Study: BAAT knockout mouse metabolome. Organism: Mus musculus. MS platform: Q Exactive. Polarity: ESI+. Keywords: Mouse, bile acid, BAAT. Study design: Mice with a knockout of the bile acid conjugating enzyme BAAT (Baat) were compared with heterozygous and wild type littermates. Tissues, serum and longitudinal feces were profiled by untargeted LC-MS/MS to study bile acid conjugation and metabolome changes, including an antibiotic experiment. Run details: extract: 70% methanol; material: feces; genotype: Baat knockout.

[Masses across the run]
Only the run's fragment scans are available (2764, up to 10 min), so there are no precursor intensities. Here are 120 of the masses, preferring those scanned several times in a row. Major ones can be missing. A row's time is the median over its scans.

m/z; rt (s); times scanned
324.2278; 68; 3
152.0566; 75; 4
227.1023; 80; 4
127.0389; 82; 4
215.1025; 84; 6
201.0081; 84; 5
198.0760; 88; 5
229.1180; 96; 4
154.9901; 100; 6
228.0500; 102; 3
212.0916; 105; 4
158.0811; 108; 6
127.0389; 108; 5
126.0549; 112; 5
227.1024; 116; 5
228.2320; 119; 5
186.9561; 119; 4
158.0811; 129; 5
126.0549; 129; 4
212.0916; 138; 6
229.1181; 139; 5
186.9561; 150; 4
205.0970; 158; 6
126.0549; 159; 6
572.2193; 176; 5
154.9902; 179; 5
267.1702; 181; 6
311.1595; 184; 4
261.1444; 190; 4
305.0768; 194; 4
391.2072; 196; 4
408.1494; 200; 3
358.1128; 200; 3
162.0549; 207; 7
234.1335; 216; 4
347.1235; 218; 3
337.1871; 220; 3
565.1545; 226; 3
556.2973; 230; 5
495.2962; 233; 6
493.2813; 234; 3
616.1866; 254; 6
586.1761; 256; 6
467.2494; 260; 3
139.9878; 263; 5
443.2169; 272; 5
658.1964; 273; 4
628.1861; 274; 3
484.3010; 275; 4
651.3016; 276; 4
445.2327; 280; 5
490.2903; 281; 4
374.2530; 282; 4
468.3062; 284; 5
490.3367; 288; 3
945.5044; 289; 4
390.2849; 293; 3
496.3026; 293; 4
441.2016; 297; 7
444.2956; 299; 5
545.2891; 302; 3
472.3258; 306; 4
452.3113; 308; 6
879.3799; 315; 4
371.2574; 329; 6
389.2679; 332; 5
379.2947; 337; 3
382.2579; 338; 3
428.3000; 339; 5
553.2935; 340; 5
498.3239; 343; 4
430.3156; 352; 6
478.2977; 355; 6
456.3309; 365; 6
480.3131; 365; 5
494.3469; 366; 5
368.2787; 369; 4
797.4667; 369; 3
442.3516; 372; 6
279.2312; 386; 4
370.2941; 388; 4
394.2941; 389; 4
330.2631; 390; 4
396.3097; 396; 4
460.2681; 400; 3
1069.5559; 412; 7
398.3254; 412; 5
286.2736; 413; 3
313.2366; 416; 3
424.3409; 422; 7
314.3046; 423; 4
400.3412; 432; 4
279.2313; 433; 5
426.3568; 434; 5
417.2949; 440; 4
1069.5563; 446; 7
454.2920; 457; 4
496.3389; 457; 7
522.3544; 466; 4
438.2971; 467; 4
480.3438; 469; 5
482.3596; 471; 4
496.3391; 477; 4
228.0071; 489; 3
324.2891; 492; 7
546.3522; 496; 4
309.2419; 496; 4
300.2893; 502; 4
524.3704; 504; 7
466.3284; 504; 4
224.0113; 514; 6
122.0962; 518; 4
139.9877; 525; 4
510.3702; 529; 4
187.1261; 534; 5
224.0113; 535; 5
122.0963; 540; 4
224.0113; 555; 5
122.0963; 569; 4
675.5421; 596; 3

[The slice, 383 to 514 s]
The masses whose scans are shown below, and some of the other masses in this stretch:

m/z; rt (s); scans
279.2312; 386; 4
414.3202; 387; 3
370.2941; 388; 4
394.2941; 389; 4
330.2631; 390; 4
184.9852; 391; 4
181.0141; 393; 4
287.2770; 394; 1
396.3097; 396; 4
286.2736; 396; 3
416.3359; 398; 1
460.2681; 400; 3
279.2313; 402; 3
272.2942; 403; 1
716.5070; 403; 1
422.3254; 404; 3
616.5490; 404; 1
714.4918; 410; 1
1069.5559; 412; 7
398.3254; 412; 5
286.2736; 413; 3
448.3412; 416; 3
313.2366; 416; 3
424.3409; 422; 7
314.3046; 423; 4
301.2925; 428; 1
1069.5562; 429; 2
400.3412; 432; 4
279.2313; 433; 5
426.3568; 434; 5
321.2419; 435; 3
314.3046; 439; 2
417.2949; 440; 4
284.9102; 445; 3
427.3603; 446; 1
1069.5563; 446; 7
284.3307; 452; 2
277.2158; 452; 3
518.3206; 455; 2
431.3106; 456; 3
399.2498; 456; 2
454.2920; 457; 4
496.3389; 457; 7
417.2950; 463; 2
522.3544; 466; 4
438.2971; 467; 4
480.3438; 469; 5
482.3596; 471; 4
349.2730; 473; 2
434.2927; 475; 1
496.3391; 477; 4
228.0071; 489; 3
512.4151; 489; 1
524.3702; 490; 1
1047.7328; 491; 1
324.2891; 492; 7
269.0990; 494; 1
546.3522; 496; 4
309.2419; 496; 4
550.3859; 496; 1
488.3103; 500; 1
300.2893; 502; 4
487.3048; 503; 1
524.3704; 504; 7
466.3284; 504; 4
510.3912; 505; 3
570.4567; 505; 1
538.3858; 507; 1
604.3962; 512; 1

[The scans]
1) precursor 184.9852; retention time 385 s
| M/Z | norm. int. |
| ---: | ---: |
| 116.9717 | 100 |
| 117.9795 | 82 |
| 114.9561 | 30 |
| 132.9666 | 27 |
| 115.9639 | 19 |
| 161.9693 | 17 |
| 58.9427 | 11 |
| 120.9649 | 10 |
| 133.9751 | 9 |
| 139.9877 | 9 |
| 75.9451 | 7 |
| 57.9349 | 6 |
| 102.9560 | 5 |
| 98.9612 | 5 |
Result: Reads as inorganic or metal-containing ion. Confidence 0.80.

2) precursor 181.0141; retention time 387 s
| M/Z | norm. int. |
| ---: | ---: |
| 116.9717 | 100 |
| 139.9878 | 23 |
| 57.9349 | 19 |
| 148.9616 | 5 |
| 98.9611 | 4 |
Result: Reads as inorganic or metal-containing ion. Confidence 0.80.

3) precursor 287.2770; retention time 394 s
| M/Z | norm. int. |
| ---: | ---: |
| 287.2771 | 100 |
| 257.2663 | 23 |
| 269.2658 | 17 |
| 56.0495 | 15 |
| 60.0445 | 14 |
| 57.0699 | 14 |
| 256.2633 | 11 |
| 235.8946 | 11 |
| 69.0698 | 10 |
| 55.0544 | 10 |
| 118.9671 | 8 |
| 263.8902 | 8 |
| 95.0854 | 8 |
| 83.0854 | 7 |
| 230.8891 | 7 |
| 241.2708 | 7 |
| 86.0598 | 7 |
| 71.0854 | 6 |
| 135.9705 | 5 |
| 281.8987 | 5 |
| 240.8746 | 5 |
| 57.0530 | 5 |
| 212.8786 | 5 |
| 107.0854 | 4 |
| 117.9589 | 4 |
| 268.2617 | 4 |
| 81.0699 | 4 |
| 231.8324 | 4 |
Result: Ion formula probably C17H36NO2+. What was isolated is the M+1 isotope of that ion.

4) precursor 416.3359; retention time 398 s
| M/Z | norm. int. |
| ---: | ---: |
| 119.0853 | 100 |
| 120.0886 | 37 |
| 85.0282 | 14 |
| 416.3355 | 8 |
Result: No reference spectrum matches. Formula: undetermined. Small ions: 119.0853 C9H11+, 85.0282 C4H5O2+.

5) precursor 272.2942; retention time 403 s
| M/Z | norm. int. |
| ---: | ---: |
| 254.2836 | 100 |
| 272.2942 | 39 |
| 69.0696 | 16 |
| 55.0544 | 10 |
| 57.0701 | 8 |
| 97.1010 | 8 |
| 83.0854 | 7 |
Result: Tentatively the lipid SPB 17:0;O (C17H37NO, [M+H]+). Confidence 0.79.
Peak formulas, by exact mass: 55.0544 C4H7+; 57.0701 C4H9+; 69.0696 C5H9+; 83.0854 C6H11+; 97.1010 C7H13+; 254.2836 C17H36N+ (loss of H2O); 272.2942 C17H38NO+ (precursor)

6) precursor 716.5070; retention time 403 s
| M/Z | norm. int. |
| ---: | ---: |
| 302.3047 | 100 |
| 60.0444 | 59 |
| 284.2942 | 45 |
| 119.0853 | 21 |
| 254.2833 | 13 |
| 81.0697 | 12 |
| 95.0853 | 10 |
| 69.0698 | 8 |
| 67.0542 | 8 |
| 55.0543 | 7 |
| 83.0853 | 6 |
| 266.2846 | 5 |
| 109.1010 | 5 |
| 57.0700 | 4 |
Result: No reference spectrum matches. Formula candidates: C42H70NO8+, score 0.36; C35H75NO11P+, score 0.12. Small ions: 119.0853 C9H11+, 109.1010 C8H13+, 95.0853 C7H11+, 83.0853 C6H11+, 81.0697 C6H9+, 69.0698 C5H9+, 67.0542 C5H7+, 60.0444 C2H6NO+, 55.0543 C4H7+.

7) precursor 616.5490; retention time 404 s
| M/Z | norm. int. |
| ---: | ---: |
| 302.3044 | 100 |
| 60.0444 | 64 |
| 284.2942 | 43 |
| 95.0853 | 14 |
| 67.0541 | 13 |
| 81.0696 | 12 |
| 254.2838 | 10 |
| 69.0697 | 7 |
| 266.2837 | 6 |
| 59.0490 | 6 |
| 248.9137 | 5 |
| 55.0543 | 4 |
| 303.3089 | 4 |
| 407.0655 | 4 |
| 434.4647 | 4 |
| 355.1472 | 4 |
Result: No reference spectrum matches. Formula candidates: C36H74NO6+, score 0.72. If C36H74NO6+: fragment formulas: 302.3044 C18H40NO2+, 284.2942 C18H38NO+, 266.2837 C18H36N+, 254.2838 C17H36N+, 95.0853 C7H11+, 81.0696 C6H9+, 69.0697 C5H9+, 67.0541 C5H7+, 59.0490 C3H7O+, 55.0543 C4H7+.

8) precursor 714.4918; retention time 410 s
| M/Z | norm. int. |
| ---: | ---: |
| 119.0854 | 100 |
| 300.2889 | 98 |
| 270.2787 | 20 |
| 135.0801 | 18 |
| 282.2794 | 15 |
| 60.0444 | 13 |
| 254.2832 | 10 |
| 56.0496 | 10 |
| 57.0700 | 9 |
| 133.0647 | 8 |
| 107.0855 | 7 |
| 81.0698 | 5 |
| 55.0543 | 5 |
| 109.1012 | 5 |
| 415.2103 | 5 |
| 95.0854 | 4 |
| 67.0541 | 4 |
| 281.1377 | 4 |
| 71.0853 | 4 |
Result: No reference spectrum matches. Formula candidates: C42H68NO8+, score 0.67. The first would be C42H67NO8 as [M+H]+. If C42H68NO8+: fragments: 415.2103 C24H31O6+, 300.2889 C18H38NO2+, 282.2794 C18H36NO+, 281.1377 C15H21O5+, 270.2787 C17H36NO+, 254.2832 C17H36N+, 135.0801 C9H11O+, 133.0647 C9H9O+, 119.0854 C9H11+, 109.1012 C8H13+, 107.0855 C8H11+, 95.0854 C7H11+, 81.0698 C6H9+, 71.0853 C5H11+, 67.0541 C5H7+, 60.0444 C2H6NO+, 57.0700 C4H9+, 56.0496 C3H6N+, 55.0543 C4H7+.

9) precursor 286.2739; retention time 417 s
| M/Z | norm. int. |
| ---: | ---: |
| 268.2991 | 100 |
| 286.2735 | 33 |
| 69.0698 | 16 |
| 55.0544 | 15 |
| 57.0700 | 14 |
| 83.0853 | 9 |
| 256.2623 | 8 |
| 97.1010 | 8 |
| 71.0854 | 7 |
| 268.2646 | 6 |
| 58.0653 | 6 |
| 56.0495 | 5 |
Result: Composition C17H36NO2+; not identified further.

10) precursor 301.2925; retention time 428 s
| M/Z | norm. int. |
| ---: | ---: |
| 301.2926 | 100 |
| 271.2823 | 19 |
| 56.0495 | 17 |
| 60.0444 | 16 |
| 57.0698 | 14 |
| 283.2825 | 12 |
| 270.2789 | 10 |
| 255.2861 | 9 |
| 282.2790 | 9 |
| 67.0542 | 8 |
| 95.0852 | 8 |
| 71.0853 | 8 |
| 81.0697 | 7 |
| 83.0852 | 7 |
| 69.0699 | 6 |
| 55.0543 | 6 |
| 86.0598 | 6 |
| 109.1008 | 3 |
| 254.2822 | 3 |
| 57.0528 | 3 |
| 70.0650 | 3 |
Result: Composition C18H38NO2+; not identified further. What was isolated is the M+1 isotope of that ion. Confidence 0.95.

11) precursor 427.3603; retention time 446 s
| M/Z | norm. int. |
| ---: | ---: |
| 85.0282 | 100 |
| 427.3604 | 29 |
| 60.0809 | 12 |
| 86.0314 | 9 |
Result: Composition C25H48NO4+; not identified further. Confidence 0.97. Likely class: Fatty Acyls. What was isolated is the M+1 isotope of that ion.

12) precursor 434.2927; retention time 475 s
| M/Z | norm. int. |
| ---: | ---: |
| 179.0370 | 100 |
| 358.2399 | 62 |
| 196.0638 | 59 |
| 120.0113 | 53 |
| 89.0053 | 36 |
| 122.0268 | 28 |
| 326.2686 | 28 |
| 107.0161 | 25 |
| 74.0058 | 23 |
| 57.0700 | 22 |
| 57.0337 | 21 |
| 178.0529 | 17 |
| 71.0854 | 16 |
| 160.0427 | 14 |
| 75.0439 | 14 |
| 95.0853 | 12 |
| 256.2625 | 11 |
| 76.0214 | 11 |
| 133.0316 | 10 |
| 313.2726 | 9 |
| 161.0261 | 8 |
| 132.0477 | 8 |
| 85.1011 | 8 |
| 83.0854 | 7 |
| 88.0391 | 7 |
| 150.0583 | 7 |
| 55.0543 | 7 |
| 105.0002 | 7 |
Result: [M+H]+ of C22H43NO5S; a weak lead is CCCCCCCCCCCCCCCC(=O)NC(CSCC(O)CO)C(=O)O or something close to it. Confidence 0.51.
Peak formulas, by exact mass: 55.0543 C4H7+; 57.0337 C3H5O+; 57.0700 C4H9+; 71.0854 C5H11+; 74.0058 C2H4NS+; 75.0439 C3H7O2+; 76.0214 C2H6NS+; 83.0854 C6H11+; 85.1011 C6H13+; 88.0391 C3H6NO2+; 89.0053 C3H5OS+; 95.0853 C7H11+; 105.0002 C3H5O2S+; 107.0161 C3H7O2S+; 120.0113 C3H6NO2S+; 122.0268 C3H8NO2S+; 132.0477 C5H10NOS+; 133.0316 C5H9O2S+; 150.0583 C5H12NO2S+; 160.0427 C6H10NO2S+; 161.0261 C6H9O3S+; 178.0529 C6H12NO3S+; 179.0370 C6H11O4S+; 196.0638 C6H14NO4S+; 256.2625 C16H34NO+; 313.2726 C19H37O3+; 326.2686 C19H36NO3+; 358.2399 C19H36NO3S+ (loss of C3H8O2)

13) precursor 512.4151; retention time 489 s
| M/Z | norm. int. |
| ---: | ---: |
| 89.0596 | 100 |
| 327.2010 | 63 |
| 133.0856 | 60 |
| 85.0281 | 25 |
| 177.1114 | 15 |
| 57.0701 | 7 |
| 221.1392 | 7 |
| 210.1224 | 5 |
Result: Likely formula C26H54O8 ([M+NH4]+, ion C26H58NO8+). Confidence 0.95.
Peak formulas, by exact mass: 57.0701 C4H9+; 85.0281 C4H5O2+; 89.0596 C4H9O2+; 133.0856 C6H13O3+; 177.1114 C8H17O4+; 327.2010 C14H31O8+

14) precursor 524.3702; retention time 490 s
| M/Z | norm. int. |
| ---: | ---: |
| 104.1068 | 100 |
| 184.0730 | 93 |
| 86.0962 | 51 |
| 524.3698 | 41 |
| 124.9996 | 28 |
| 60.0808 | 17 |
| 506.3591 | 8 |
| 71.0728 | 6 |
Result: Fragments are those of a lysophosphatidylcholine. Mass fits LPC 18:0, C26H54NO7P, as [M+H]+. The spectrum gives chain length, not branching or attachment site.
Peak formulas, by exact mass: 60.0808 C3H10N+; 86.0962 C5H12N+; 104.1068 C5H14NO+; 124.9996 C2H6O4P+; 184.0730 C5H15NO4P+; 506.3591 C26H53NO6P+ (loss of H2O); 524.3698 C26H55NO7P+ (precursor)

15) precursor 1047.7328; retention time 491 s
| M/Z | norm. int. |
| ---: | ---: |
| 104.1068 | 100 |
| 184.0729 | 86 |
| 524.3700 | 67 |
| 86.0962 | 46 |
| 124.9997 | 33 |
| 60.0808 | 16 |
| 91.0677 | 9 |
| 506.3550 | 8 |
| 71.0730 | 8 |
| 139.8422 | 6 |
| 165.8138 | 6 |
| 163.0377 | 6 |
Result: Appears at about the same time as scan 14, and together they fit one molecule, C26H54NO7P, as [M+H]+ there and [2M+H]+ here. That would make the ion C52H109N2O14P2+.
Peak formulas, by exact mass: 60.0808 C3H10N+; 86.0962 C5H12N+; 104.1068 C5H14NO+; 124.9997 C2H6O4P+; 163.0377 C9H7O3+; 184.0729 C5H15NO4P+

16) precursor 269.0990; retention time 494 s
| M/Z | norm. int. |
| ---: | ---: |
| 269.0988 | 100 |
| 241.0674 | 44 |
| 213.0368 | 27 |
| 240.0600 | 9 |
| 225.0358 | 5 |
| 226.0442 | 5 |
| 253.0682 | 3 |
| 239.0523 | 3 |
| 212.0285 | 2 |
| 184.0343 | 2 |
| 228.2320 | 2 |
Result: 2,4-Diethyl-thioxanthen-9-one, CCc1cc(CC)c2sc3ccccc3c(=O)c2c1; C17H16OS, [M+H]+. No standard was run. Confidence 0.96.
Possible structures for C17H16OS [M+H]+ (probability): 0.96 2,4-Diethyl-thioxanthen-9-one, CCc1cc(CC)c2sc3ccccc3c(=O)c2c1; 0.04 something else
Peak formulas, by exact mass: 213.0368 C13H9OS+ (loss of C4H8); 225.0358 C14H9OS+ (loss of C3H8); 226.0442 C14H10OS+•; 239.0523 C15H11OS+ (loss of C2H6); 240.0600 C15H12OS+•; 241.0674 C15H13OS+ (loss of C2H4); 253.0682 C16H13OS+ (loss of CH4); 269.0988 C17H17OS+ (precursor)

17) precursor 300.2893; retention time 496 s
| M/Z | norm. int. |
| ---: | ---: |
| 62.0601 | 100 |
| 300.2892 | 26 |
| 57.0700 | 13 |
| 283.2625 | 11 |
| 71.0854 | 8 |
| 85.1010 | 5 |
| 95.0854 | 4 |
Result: Putatively Palmitoylethanolamide (C18H37NO2, [M+H]+): C(CCCCC)CCCCCCCCCC(=O)NCCO The spectrum does not place double bonds or branches.
Peak formulas, by exact mass: 57.0700 C4H9+; 62.0601 C2H8NO+; 71.0854 C5H11+; 85.1010 C6H13+; 95.0854 C7H11+; 283.2625 C18H35O2+ (loss of NH3); 300.2892 C18H38NO2+ (precursor)

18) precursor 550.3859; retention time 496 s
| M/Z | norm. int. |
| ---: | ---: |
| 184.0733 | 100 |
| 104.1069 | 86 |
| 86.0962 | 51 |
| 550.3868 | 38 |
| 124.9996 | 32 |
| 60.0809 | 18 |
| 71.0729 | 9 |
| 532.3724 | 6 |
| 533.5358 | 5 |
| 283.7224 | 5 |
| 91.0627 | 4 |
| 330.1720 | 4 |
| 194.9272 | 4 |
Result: Fragments are those of a lysophosphatidylcholine. Mass fits LPC 20:1, C28H56NO7P, as [M+H]+.
Peak formulas, by exact mass: 60.0809 C3H10N+; 86.0962 C5H12N+; 104.1069 C5H14NO+; 124.9996 C2H6O4P+; 184.0733 C5H15NO4P+; 550.3868 C28H57NO7P+ (precursor)

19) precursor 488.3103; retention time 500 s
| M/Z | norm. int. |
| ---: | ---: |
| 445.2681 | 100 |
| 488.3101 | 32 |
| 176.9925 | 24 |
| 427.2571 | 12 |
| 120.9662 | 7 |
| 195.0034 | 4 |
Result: Likely the lipid LPE O-18:1 (C23H48NO6P, [M+Na]+). Confidence 0.71.
Peak formulas, by exact mass: 176.9925 C3H7NaO5P+; 195.0034 C3H9NaO6P+; 427.2571 C21H41NaO5P+ (loss of C2H7NO); 445.2681 C21H43NaO6P+ (loss of C2H5N); 488.3101 C23H48NNaO6P+ (precursor)

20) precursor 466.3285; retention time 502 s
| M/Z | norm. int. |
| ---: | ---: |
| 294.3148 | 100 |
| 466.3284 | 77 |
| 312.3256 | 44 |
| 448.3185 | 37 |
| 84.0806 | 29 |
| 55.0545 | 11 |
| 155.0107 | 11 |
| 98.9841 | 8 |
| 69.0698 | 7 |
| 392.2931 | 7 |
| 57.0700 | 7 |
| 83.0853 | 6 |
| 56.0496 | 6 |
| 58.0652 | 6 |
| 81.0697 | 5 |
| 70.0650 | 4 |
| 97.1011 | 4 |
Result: Comes out with scan 19, and the two masses fit one molecule, C23H48NO6P, as [M+Na]+ there and [M+H]+ here. So this ion is probably C23H49NO6P+.
Peak formulas, by exact mass: 55.0545 C4H7+; 56.0496 C3H6N+; 57.0700 C4H9+; 58.0652 C3H8N+; 69.0698 C5H9+; 70.0650 C4H8N+; 81.0697 C6H9+; 83.0853 C6H11+; 84.0806 C5H10N+; 97.1011 C7H13+; 98.9841 H4O4P+; 155.0107 C3H8O5P+; 294.3148 C20H40N+; 312.3256 C20H42NO+; 392.2931 C20H43NO4P+ (loss of C3H6O2); 448.3185 C23H47NO5P+ (loss of H2O); 466.3284 C23H49NO6P+ (precursor)

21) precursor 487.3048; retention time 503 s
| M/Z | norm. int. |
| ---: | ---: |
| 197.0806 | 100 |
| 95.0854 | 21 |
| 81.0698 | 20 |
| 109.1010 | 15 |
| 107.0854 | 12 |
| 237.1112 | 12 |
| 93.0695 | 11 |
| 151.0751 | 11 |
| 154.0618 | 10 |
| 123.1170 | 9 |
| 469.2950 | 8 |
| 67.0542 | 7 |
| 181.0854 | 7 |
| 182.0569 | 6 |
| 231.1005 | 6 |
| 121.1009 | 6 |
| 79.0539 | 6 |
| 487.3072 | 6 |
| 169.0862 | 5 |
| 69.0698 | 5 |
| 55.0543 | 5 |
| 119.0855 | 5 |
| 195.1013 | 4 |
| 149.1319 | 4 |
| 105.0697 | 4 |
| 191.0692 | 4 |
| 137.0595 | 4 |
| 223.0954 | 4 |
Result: Composition C29H43O6+; not identified further. Confidence 1.00.
Peak formulas, by exact mass: 55.0543 C4H7+; 67.0542 C5H7+; 69.0698 C5H9+; 79.0539 C6H7+; 81.0698 C6H9+; 93.0695 C7H9+; 95.0854 C7H11+; 105.0697 C8H9+; 107.0854 C8H11+; 109.1010 C8H13+; 119.0855 C9H11+; 121.1009 C9H13+; 123.1170 C9H15+; 137.0595 C8H9O2+; 149.1319 C11H17+; 151.0751 C9H11O2+; 169.0862 C9H13O3+; 181.0854 C10H13O3+; 191.0692 C11H11O3+; 195.1013 C11H15O3+; 197.0806 C10H13O4+; 223.0954 C12H15O4+; 231.1005 C14H15O3+; 237.1112 C13H17O4+; 469.2950 C29H41O5+ (loss of H2O); 487.3072 C29H43O6+ (precursor)

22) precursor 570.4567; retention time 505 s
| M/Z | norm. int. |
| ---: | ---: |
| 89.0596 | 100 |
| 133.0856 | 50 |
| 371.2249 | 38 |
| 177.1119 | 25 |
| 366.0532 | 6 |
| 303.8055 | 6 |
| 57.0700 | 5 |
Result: Likely formula C29H60O9 ([M+NH4]+, ion C29H64NO9+). Confidence 0.95.
Possible structures for C29H60O9 [M+NH4]+ (probability): 0.26 CCCCCCCCCCCC(C)OCCOCCOCCOCCOCCOCCOCCOCCO; 0.14 CCCCCCCCCCCCCOCCOCCOCCOCCOCCOCCOCCOCCO; 0.04 CCCCCCCCCCC(CC)OCCOCCOCCOCCOCCOCCOCCOCCO (in silico); 0.03 CCCCCCC(CCCCCC)OCCOCCOCCOCCOCCOCCOCCOCCO (in silico); 0.53 something else
Peak formulas, by exact mass: 57.0700 C4H9+; 89.0596 C4H9O2+; 133.0856 C6H13O3+; 177.1119 C8H17O4+

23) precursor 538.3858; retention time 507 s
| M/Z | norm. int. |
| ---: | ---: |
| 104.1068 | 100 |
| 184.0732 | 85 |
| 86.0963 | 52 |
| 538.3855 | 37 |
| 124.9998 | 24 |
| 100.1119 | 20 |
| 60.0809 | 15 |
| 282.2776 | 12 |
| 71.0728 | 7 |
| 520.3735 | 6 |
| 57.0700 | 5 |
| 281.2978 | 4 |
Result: LPC 19:0, C27H56NO7P, [M+H]+; lysophosphatidylcholine by its class-specific fragments. Branching and the place of the chain on the backbone are not determined.
Peak formulas, by exact mass: 57.0700 C4H9+; 60.0809 C3H10N+; 86.0963 C5H12N+; 100.1119 C6H14N+; 104.1068 C5H14NO+; 124.9998 C2H6O4P+; 184.0732 C5H15NO4P+; 282.2776 C18H36NO+; 520.3735 C27H55NO6P+ (loss of H2O); 538.3855 C27H57NO7P+ (precursor)

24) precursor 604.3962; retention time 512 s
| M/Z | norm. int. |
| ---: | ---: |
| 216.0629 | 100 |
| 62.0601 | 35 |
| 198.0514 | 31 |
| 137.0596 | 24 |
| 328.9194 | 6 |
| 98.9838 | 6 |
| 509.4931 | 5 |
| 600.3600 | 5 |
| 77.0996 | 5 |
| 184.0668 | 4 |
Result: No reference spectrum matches. Formula candidates: C31H59NO8P+, score 0.38. Small ions: 137.0596 C8H9O2+, 62.0601 C2H8NO+.

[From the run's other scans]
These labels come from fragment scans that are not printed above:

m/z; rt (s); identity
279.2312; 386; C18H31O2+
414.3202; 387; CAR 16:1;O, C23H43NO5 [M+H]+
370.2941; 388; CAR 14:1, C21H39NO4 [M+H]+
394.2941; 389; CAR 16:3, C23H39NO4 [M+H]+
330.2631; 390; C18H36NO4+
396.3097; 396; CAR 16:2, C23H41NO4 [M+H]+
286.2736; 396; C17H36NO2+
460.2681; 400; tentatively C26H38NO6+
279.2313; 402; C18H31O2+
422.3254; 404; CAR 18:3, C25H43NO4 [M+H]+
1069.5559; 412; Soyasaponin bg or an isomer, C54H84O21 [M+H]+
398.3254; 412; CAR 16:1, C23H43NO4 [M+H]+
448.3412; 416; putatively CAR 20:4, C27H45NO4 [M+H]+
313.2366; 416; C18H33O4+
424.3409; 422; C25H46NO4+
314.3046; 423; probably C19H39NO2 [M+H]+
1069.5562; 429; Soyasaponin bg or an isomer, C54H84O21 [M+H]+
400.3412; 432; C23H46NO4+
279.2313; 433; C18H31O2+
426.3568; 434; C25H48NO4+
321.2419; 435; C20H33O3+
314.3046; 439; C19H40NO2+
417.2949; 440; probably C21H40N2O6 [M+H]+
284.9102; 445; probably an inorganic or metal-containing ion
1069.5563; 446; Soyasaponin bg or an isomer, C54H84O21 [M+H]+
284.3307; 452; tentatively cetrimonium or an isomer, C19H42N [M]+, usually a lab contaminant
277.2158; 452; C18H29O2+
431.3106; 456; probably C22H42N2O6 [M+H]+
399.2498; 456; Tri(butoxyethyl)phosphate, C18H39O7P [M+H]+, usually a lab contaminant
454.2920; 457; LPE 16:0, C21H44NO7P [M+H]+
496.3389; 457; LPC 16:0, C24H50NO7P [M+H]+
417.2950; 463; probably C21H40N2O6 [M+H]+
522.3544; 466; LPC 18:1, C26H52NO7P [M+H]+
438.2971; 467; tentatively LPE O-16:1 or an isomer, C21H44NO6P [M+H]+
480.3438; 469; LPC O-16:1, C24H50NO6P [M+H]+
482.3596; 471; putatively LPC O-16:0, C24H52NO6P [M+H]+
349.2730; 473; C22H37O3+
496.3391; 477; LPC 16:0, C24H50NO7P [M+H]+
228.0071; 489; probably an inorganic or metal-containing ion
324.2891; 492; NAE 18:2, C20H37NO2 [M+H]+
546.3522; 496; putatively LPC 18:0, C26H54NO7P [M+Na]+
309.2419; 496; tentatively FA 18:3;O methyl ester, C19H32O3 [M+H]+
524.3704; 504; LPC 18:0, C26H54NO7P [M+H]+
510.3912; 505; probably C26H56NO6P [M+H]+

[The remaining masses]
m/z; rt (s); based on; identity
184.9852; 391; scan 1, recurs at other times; probably an inorganic or metal-containing ion (perhaps background, or a peak's tail)
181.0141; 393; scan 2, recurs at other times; probably an inorganic or metal-containing ion (perhaps background, or a peak's tail)
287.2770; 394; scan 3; perhaps an isotope peak of C17H36NO2+
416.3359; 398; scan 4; no label
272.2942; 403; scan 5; tentatively SPB 17:0;O, C17H37NO [M+H]+
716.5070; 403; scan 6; no label
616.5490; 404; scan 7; no label
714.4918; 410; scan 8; no label
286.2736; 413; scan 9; probably C17H36NO2+
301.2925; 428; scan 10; perhaps an isotope peak of C18H38NO2+
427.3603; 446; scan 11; perhaps an isotope peak of C25H48NO4+
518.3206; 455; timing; probably [M+Na]+ of the molecule that gives 496.3389 (LPC 16:0)
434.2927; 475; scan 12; tentatively CCCCCCCCCCCCCCCC(=O)NC(CSCC(O)CO)C(=O)O or an isomer, C22H43NO5S [M+H]+
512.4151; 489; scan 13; probably C26H54O8 [M+NH4]+
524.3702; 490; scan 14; LPC 18:0, C26H54NO7P [M+H]+
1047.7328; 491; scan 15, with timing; probably [2M+H]+ of the molecule that gives 524.3702 (LPC 18:0)
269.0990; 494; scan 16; 2,4-Diethyl-thioxanthen-9-one, C17H16OS [M+H]+, usually a lab contaminant
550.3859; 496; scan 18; LPC 20:1, C28H56NO7P [M+H]+
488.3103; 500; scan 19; likely LPE O-18:1, C23H48NO6P [M+Na]+
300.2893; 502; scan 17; putatively Palmitoylethanolamide or an isomer, C18H37NO2 [M+H]+
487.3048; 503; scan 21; C29H43O6+
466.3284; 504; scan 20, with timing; probably [M+H]+ of the molecule that gives 488.3103 (likely LPE O-18:1)
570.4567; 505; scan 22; probably C29H60O9 [M+NH4]+
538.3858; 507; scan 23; LPC 19:0, C27H56NO7P [M+H]+
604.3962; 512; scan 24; no label

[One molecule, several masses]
- At 457 s, 2 masses probably come from one molecule, LPC 16:0 (C24H50NO7P): 496.3389 [M+H]+ and 518.3206 [M+Na]+.
- At 490 s, 2 masses probably come from one molecule, LPC 18:0 (C26H54NO7P): 524.3702 [M+H]+ and 1047.7328 [2M+H]+.
- At 500 s, 2 masses probably come from one molecule, likely LPE O-18:1 (C23H48NO6P): 488.3103 [M+Na]+ and 466.3284 [M+H]+.